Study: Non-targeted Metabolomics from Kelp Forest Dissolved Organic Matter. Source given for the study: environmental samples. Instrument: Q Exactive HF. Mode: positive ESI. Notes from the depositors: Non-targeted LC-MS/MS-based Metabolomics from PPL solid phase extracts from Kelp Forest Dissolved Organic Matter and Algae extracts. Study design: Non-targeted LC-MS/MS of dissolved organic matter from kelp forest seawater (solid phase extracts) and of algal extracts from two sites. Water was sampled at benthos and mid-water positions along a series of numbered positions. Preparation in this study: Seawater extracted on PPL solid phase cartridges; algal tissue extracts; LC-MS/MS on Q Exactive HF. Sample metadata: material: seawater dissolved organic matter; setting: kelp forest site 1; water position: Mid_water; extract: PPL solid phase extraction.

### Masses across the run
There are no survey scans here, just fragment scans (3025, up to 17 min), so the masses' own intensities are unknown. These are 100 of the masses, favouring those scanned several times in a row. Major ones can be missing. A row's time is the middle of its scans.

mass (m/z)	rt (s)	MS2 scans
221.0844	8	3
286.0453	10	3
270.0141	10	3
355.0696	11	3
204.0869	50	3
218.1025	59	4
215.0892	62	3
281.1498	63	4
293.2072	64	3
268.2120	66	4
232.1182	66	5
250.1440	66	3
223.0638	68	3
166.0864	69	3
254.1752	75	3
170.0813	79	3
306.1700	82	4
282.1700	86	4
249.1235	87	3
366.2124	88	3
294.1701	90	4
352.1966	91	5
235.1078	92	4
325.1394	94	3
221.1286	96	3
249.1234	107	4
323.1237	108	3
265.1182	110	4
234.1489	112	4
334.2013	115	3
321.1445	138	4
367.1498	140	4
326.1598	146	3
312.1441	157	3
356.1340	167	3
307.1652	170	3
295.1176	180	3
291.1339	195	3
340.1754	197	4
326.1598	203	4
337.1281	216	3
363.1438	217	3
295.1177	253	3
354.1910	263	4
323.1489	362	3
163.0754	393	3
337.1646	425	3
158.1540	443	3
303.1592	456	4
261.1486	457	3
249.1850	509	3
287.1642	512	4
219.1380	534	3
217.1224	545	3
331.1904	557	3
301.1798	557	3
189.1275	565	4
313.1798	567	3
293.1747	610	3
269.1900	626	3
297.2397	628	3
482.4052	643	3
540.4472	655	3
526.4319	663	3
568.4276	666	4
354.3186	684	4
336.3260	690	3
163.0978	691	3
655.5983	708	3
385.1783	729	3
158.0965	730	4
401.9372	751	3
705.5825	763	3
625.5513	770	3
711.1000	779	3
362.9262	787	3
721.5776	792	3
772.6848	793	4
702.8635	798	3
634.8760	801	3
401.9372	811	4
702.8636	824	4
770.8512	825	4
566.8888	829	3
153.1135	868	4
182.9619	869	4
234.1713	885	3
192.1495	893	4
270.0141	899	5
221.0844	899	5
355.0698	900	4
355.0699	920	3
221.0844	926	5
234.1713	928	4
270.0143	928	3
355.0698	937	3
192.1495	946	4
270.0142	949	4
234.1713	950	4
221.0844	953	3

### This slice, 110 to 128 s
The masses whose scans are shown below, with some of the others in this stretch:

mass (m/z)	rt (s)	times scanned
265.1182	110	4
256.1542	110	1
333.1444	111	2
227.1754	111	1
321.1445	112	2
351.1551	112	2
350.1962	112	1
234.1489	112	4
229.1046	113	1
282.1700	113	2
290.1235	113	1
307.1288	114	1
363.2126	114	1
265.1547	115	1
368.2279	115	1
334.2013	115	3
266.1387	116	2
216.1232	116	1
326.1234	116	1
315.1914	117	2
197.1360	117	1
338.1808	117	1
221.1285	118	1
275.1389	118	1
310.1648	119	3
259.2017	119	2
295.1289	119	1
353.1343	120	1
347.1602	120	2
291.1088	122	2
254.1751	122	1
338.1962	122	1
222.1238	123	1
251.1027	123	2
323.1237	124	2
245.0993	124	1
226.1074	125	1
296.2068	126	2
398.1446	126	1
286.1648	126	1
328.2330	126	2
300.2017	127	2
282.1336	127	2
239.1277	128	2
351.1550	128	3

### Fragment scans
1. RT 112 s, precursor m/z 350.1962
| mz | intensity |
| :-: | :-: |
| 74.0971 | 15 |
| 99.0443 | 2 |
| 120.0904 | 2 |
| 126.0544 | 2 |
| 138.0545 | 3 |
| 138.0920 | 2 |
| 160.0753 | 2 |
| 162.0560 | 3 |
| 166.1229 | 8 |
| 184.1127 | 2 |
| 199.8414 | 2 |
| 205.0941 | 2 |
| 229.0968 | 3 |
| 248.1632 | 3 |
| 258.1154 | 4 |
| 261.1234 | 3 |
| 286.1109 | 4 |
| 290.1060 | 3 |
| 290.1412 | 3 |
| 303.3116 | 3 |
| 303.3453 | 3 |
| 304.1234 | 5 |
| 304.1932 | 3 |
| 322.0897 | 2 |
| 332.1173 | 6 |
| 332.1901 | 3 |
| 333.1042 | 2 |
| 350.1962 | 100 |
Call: Tentative composition C19H28NO5+.

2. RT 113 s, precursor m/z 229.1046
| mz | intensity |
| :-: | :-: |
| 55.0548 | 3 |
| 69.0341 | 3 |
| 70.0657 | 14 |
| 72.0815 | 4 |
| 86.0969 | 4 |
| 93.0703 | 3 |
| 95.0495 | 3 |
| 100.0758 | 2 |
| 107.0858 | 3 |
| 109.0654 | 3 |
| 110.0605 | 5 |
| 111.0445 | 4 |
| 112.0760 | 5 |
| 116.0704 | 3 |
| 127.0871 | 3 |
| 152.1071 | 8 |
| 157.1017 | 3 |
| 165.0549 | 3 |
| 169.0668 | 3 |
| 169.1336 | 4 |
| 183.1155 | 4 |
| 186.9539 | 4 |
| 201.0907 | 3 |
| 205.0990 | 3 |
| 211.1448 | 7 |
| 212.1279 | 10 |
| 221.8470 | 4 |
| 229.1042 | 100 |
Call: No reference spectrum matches. Formula: undetermined. Small ions: 157.1017 C12H13+, 152.1071 C9H14NO+, 127.0871 C6H11N2O+, 112.0760 C6H10NO+, 110.0605 C6H8NO+, 100.0758 C5H10NO+, 93.0703 C7H9+, 86.0969 C5H12N+, 70.0657 C4H8N+, 55.0548 C4H7+.

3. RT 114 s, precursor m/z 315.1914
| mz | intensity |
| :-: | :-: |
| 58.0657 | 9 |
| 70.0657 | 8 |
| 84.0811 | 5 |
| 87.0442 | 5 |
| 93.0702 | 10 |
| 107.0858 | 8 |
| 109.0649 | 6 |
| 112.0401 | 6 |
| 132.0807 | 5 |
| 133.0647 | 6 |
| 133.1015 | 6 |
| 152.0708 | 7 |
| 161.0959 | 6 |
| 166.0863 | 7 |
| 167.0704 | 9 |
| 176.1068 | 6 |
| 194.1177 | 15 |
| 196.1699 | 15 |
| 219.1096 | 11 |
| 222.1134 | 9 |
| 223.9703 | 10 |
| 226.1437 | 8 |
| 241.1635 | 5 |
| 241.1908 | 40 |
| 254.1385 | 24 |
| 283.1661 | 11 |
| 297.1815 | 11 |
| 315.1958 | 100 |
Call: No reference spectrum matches. Formula: undetermined. Precursor loses H2O to 297.1815, CH4O to 283.1661, C2H2O3 to 241.1908. Small ions: 152.0708 C8H10NO2+, 133.1015 C10H13+, 133.0647 C9H9O+, 112.0401 C5H6NO2+, 109.0649 C7H9O+, 107.0858 C8H11+, 93.0702 C7H9+, 87.0442 C4H7O2+, 84.0811 C5H10N+, 70.0657 C4H8N+, 58.0657 C3H8N+.

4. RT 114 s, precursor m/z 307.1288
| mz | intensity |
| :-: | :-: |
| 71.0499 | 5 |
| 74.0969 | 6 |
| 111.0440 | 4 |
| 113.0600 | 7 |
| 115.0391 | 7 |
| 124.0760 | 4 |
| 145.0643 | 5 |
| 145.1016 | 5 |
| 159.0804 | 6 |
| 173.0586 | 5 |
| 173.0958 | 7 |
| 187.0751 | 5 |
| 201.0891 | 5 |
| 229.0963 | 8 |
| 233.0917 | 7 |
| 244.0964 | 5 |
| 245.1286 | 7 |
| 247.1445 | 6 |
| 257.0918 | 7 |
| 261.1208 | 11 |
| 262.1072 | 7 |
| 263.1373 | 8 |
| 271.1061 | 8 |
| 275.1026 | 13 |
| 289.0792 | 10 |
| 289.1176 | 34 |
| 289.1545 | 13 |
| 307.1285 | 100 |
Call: Ion formula C15H19N2O5+; adduct and structure open.

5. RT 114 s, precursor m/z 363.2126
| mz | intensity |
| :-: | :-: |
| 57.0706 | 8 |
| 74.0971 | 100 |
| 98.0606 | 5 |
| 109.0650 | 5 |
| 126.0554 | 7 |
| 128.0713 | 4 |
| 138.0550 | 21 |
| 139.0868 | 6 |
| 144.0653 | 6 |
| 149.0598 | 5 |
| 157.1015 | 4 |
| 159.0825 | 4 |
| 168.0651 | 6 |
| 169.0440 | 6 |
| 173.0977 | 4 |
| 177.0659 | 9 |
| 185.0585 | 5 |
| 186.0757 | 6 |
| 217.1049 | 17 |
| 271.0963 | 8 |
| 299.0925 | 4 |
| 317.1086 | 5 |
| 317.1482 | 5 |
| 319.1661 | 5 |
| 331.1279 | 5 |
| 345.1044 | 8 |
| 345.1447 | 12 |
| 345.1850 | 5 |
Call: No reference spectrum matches. Candidate ion formulas, none certain: C16H31N2O7+, score 0.20. Small ions: 139.0868 C7H11N2O+, 138.0550 C7H8NO2+, 126.0554 C6H8NO2+, 109.0650 C7H9O+, 74.0971 C4H12N+.

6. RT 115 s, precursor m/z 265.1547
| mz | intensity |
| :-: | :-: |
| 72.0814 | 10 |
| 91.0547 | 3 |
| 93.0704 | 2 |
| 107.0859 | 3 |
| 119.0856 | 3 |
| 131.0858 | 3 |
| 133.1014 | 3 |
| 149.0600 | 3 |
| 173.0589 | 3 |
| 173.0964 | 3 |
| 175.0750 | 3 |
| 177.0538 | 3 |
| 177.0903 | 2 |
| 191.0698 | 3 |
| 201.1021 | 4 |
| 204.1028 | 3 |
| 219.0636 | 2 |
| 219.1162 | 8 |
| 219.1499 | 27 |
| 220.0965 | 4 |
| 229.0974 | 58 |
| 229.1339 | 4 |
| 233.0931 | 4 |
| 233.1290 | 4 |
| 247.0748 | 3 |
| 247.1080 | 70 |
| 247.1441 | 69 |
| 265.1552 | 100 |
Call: Ion formula C14H21N2O3+; adduct and structure open. This scan alone may not settle the call.

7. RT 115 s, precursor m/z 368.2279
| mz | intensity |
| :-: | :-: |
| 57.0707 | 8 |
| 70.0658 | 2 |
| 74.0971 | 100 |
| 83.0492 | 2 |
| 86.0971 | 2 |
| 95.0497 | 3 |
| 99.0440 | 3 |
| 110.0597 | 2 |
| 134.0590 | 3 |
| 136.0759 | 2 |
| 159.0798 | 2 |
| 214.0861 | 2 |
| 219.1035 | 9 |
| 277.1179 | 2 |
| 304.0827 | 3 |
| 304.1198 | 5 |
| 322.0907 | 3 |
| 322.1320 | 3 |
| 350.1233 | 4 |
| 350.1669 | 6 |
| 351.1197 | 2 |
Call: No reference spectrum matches. Candidate ion formulas, none certain: C16H34NO8+, score 0.45. Small ions: 74.0971 C4H12N+.

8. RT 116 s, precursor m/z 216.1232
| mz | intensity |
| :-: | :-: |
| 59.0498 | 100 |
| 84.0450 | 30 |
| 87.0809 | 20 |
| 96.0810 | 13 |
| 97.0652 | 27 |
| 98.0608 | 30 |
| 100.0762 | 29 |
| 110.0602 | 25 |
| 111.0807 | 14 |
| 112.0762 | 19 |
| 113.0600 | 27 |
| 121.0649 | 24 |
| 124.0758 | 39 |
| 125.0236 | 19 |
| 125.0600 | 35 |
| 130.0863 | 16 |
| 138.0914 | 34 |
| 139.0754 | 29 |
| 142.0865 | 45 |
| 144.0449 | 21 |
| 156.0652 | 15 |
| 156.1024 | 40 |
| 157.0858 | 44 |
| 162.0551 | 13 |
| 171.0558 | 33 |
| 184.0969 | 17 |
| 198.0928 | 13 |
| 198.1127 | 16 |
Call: C10H18NO4+; most likely C10H17NO4 as [M+H]+. No structure assigned. (p = 0.82).
Peak formulas, by exact mass: 198.1127 = C10H16NO3+; 184.0969 = C9H14NO3+; 157.0858 = C8H13O3+; 156.1024 = C8H14NO2+; 156.0652 = C7H10NO3+; 142.0865 = C7H12NO2+; 139.0754 = C8H11O2+; 138.0914 = C8H12NO+; 130.0863 = C6H12NO2+; 125.0600 = C7H9O2+; 124.0758 = C7H10NO+; 121.0649 = C8H9O+; 113.0600 = C6H9O2+; 112.0762 = C6H10NO+; 111.0807 = C7H11O+; 110.0602 = C6H8NO+; 100.0762 = C5H10NO+; 98.0608 = C5H8NO+; 97.0652 = C6H9O+; 96.0810 = C6H10N+; 87.0809 = C5H11O+; 84.0450 = C4H6NO+; 59.0498 = C3H7O+

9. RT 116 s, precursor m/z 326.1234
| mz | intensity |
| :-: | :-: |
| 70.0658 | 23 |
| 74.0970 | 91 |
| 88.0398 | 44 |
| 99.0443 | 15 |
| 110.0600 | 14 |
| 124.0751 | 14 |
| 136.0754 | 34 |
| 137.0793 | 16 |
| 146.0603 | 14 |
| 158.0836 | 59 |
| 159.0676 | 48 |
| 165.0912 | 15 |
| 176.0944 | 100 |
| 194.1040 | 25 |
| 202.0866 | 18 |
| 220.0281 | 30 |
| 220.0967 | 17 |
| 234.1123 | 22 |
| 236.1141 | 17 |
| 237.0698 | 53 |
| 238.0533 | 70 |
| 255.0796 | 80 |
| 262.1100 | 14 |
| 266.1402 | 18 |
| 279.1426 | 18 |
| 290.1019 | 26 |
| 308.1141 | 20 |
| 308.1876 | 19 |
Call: Ion formula C15H20NO7+; adduct and structure open. This scan alone may not settle the call.

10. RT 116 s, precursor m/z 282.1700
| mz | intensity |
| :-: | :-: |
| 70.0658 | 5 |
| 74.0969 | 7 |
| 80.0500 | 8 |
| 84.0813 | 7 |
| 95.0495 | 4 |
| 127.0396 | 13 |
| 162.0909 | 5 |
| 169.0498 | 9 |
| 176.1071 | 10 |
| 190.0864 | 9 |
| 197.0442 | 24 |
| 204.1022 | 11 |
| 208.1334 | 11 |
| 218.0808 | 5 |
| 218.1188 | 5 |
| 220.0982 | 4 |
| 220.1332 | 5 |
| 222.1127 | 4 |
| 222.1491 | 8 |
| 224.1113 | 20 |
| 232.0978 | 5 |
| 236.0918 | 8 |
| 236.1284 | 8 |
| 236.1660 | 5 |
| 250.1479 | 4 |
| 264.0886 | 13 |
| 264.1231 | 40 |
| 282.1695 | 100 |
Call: Tentative composition C15H24NO4+.

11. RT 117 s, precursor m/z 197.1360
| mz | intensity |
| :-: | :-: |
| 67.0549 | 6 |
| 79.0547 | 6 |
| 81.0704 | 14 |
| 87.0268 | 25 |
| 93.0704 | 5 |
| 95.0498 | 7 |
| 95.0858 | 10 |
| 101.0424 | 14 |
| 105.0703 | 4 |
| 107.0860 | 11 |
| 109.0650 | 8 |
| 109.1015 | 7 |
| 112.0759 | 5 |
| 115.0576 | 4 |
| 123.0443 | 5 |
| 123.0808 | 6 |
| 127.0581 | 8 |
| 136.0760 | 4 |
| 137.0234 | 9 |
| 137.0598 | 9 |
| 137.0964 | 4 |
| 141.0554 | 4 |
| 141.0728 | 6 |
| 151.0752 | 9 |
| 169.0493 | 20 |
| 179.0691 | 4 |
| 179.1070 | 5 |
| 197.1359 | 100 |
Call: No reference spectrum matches. Formula: undetermined. Precursor loses C4H8 to 141.0728. Small ions: 109.1015 C8H13+, 107.0860 C8H11+, 95.0858 C7H11+, 93.0704 C7H9+, 81.0704 C6H9+, 79.0547 C6H7+.

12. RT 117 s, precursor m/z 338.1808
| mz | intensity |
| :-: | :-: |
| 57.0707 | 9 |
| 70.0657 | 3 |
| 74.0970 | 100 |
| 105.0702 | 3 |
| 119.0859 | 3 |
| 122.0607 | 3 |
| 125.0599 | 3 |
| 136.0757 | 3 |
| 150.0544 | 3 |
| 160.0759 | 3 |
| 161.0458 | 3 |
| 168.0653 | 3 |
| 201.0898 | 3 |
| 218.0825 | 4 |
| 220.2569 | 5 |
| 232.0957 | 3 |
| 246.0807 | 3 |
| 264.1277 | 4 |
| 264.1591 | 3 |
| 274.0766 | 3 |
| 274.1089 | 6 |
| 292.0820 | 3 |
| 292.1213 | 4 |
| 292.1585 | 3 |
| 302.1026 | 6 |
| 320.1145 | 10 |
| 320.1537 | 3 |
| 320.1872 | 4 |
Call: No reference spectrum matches. Candidate ion formulas, none certain: C14H28NO8+, score 0.25. Small ions: 74.0970 C4H12N+.

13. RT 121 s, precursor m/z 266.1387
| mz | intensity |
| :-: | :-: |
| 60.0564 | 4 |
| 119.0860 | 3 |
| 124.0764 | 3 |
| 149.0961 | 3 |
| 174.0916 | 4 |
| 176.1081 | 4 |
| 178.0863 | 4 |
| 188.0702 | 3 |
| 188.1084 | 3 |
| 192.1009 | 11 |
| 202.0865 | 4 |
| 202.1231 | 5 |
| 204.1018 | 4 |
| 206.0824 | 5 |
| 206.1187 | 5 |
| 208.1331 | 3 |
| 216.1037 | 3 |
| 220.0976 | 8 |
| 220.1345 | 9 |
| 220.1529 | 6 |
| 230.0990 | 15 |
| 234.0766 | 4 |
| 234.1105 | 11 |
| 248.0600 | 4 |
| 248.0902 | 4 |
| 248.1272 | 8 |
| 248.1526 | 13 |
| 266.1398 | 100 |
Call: Ion formula C14H20NO4+; adduct and structure open. (p = 0.91).
Peak formulas, by exact mass: 266.1398 = C14H20NO4+ precursor; 220.1345 = C13H18NO2+; 220.0976 = C12H14NO3+; 208.1331 = C12H18NO2+; 206.1187 = C12H16NO2+; 206.0824 = C11H12NO3+; 204.1018 = C12H14NO2+; 202.1231 = C13H16NO+; 202.0865 = C12H12NO2+; 188.1084 = C12H14NO+; 188.0702 = C11H10NO2+; 178.0863 = C10H12NO2+; 176.1081 = C11H14NO+; 174.0916 = C11H12NO+; 149.0961 = C10H13O+; 124.0764 = C7H10NO+; 119.0860 = C9H11+

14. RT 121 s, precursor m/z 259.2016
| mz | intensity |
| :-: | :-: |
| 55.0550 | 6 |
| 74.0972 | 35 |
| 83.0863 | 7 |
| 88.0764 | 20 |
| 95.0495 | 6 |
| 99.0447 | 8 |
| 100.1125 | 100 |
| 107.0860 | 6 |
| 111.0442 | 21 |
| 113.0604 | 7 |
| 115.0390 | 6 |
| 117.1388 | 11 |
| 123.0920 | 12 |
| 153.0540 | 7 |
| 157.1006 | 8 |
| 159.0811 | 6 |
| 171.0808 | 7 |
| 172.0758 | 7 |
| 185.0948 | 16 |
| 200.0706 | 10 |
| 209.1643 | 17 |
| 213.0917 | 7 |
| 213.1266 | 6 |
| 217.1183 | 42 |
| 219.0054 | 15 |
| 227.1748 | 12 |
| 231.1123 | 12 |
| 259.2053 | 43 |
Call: Tentative composition C13H27N2O3+. (p = 0.57).
Peak formulas, by exact mass: 259.2053 = C13H27N2O3+ precursor; 123.0920 = C7H11N2+; 117.1388 = C6H17N2+; 115.0390 = C5H7O3+; 113.0604 = C6H9O2+; 111.0442 = C6H7O2+; 107.0860 = C8H11+; 100.1125 = C6H14N+; 99.0447 = C5H7O2+; 95.0495 = C6H7O+; 88.0764 = C4H10NO+; 83.0863 = C6H11+; 74.0972 = C4H12N+; 55.0550 = C4H7+

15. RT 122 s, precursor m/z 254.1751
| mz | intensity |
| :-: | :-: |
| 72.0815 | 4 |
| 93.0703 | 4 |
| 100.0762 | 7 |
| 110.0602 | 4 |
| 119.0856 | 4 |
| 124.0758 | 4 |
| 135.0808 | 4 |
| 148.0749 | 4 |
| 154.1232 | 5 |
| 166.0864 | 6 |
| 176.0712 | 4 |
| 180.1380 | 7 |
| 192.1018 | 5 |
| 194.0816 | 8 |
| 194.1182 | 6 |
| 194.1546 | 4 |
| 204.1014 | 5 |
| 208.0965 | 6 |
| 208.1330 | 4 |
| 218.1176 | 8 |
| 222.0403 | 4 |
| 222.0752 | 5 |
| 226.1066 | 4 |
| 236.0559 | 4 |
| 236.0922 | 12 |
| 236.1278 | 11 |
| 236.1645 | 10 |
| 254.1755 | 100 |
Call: C14H24NO3+; most likely C14H23NO3 as [M+H]+. No structure assigned. (p = 0.77).
Peak formulas, by exact mass: 254.1755 = C14H24NO3+ precursor; 236.1645 = C14H22NO2+; 208.1330 = C12H18NO2+; 194.1546 = C12H20NO+; 194.1182 = C11H16NO2+; 192.1018 = C11H14NO2+; 180.1380 = C11H18NO+; 166.0864 = C9H12NO2+; 154.1232 = C9H16NO+; 135.0808 = C9H11O+; 124.0758 = C7H10NO+; 119.0856 = C9H11+; 110.0602 = C6H8NO+; 100.0762 = C5H10NO+; 93.0703 = C7H9+; 72.0815 = C4H10N+

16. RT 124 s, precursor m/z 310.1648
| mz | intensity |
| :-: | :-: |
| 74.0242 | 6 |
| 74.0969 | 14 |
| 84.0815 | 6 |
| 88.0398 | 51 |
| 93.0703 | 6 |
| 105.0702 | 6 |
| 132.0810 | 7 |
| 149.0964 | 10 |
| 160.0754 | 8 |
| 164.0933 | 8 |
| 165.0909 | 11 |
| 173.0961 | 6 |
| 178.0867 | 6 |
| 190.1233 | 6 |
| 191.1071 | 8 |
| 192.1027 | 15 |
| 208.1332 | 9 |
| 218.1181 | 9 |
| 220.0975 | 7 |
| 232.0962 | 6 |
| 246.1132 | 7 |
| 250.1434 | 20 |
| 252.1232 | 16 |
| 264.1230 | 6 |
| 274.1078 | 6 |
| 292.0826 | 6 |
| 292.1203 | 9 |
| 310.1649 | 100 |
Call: Ion formula C16H24NO5+; adduct and structure open. (p = 1.00).
Peak formulas, by exact mass: 310.1649 = C16H24NO5+ precursor; 264.1230 = C14H18NO4+; 252.1232 = C13H18NO4+; 246.1132 = C14H16NO3+; 220.0975 = C12H14NO3+; 218.1181 = C13H16NO2+; 208.1332 = C12H18NO2+; 192.1027 = C11H14NO2+; 191.1071 = C12H15O2+; 190.1233 = C12H16NO+; 178.0867 = C10H12NO2+; 173.0961 = C12H13O+; 165.0909 = C10H13O2+; 160.0754 = C10H10NO+; 149.0964 = C10H13O+; 132.0810 = C9H10N+; 105.0702 = C8H9+; 93.0703 = C7H9+; 88.0398 = C3H6NO2+; 84.0815 = C5H10N+; 74.0969 = C4H12N+; 74.0242 = C2H4NO2+

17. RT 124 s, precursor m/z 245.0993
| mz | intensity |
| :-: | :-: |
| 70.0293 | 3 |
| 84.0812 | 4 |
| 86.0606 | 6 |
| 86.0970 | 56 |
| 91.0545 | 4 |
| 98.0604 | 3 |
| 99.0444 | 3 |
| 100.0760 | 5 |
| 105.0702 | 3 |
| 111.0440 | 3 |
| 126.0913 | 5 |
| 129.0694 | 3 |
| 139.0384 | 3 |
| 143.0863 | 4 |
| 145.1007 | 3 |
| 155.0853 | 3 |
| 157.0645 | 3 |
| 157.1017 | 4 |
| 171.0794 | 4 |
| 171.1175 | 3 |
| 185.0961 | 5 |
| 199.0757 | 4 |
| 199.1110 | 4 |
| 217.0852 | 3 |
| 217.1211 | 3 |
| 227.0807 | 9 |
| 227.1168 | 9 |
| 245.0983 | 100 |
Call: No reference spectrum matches. Formula: undetermined. Small ions: 171.1175 C13H15+, 157.1017 C12H13+, 143.0863 C11H11+, 126.0913 C7H12NO+, 105.0702 C8H9+, 100.0760 C5H10NO+, 98.0604 C5H8NO+, 91.0545 C7H7+.

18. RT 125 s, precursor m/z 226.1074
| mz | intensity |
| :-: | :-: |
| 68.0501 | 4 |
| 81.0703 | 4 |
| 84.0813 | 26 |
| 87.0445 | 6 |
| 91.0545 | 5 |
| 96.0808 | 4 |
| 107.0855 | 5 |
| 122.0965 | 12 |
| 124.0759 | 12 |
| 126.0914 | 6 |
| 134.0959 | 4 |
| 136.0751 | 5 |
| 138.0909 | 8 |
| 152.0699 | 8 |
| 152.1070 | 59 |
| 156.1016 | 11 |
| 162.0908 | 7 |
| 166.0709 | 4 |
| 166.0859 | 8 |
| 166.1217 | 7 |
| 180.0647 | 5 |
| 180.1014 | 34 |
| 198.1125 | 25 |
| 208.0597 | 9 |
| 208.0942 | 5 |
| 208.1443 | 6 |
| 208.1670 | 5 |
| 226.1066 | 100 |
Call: Ion formula C11H16NO4+; adduct and structure open. (p = 1.00).
Peak formulas, by exact mass: 226.1066 = C11H16NO4+ precursor; 198.1125 = C10H16NO3+; 166.0859 = C9H12NO2+; 162.0908 = C10H12NO+; 156.1016 = C8H14NO2+; 152.1070 = C9H14NO+; 138.0909 = C8H12NO+; 136.0751 = C8H10NO+; 134.0959 = C9H12N+; 126.0914 = C7H12NO+; 124.0759 = C7H10NO+; 122.0965 = C8H12N+; 107.0855 = C8H11+; 96.0808 = C6H10N+; 91.0545 = C7H7+; 87.0445 = C4H7O2+; 84.0813 = C5H10N+; 81.0703 = C6H9+; 68.0501 = C4H6N+

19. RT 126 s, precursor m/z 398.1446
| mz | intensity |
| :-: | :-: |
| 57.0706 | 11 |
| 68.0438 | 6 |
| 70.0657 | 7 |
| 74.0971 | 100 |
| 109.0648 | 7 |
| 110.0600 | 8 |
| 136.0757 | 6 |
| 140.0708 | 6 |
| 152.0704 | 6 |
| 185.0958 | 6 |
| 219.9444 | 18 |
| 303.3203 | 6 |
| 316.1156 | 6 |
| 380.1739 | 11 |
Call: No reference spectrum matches. Candidate ion formulas, none certain: C18H24NO9+, score 0.51. Assuming C18H24NO9+: peaks explained: 185.0958 C13H13O+, 152.0704 C8H10NO2+, 109.0648 C7H9O+, 57.0706 C4H9+.

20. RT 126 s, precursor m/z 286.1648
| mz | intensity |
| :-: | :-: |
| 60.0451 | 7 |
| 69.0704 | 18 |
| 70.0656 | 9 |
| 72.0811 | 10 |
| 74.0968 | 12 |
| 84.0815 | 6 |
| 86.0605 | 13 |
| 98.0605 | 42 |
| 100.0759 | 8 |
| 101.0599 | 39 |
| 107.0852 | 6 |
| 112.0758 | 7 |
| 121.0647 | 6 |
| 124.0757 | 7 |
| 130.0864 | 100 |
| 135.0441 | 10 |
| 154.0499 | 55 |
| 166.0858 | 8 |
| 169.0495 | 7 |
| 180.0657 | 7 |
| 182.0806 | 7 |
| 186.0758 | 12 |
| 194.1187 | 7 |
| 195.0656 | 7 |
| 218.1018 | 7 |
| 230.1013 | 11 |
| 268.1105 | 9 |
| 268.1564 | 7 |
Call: Ion formula C14H24NO5+; adduct and structure open. (p = 0.97).
Peak formulas, by exact mass: 194.1187 = C11H16NO2+; 186.0758 = C8H12NO4+; 169.0495 = C8H9O4+; 166.0858 = C9H12NO2+; 154.0499 = C7H8NO3+; 135.0441 = C8H7O2+; 130.0864 = C6H12NO2+; 124.0757 = C7H10NO+; 121.0647 = C8H9O+; 112.0758 = C6H10NO+; 107.0852 = C8H11+; 101.0599 = C5H9O2+; 100.0759 = C5H10NO+; 98.0605 = C5H8NO+; 86.0605 = C4H8NO+; 84.0815 = C5H10N+; 74.0968 = C4H12N+; 72.0811 = C4H10N+; 70.0656 = C4H8N+; 69.0704 = C5H9+; 60.0451 = C2H6NO+

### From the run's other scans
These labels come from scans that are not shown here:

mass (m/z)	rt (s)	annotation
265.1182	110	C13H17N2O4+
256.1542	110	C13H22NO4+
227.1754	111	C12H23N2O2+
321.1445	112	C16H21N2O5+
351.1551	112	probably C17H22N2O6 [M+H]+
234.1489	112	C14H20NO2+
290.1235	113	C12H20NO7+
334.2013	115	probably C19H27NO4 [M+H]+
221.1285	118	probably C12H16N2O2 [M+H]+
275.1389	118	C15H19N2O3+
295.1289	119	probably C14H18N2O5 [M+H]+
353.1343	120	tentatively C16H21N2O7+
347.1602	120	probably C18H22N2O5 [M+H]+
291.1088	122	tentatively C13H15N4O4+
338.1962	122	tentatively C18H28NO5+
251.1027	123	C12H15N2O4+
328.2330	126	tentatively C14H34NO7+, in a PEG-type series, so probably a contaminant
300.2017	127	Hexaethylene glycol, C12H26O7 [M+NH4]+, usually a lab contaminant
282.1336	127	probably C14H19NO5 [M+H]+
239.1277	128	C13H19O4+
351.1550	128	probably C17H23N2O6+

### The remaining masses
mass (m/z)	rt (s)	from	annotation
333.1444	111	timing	probably [M+H-H2O]+ of the molecule that gives 351.1551 (C17H22N2O6)
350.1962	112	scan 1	tentatively C19H28NO5+
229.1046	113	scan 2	not assigned
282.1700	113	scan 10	tentatively C15H24NO4+
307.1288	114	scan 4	probably C15H19N2O5+
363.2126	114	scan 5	not assigned
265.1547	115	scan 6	probably C14H21N2O3+
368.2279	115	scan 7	not assigned
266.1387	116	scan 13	C14H20NO4+
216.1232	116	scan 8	probably C10H17NO4 [M+H]+
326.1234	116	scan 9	probably C15H20NO7+
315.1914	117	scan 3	not assigned
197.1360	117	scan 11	not assigned
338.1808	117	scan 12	not assigned
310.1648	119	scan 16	C16H24NO5+
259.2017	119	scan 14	tentatively C13H27N2O3+
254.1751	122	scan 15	probably C14H23NO3 [M+H]+
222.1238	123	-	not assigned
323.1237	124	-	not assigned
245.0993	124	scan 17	not assigned
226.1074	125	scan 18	C11H16NO4+
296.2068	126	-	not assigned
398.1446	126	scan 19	not assigned
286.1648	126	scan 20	C14H24NO5+

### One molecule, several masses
- At 112 s, 2 masses probably come from one molecule, C17H22N2O6: 351.1551 [M+H]+ and 333.1444 [M+H-H2O]+.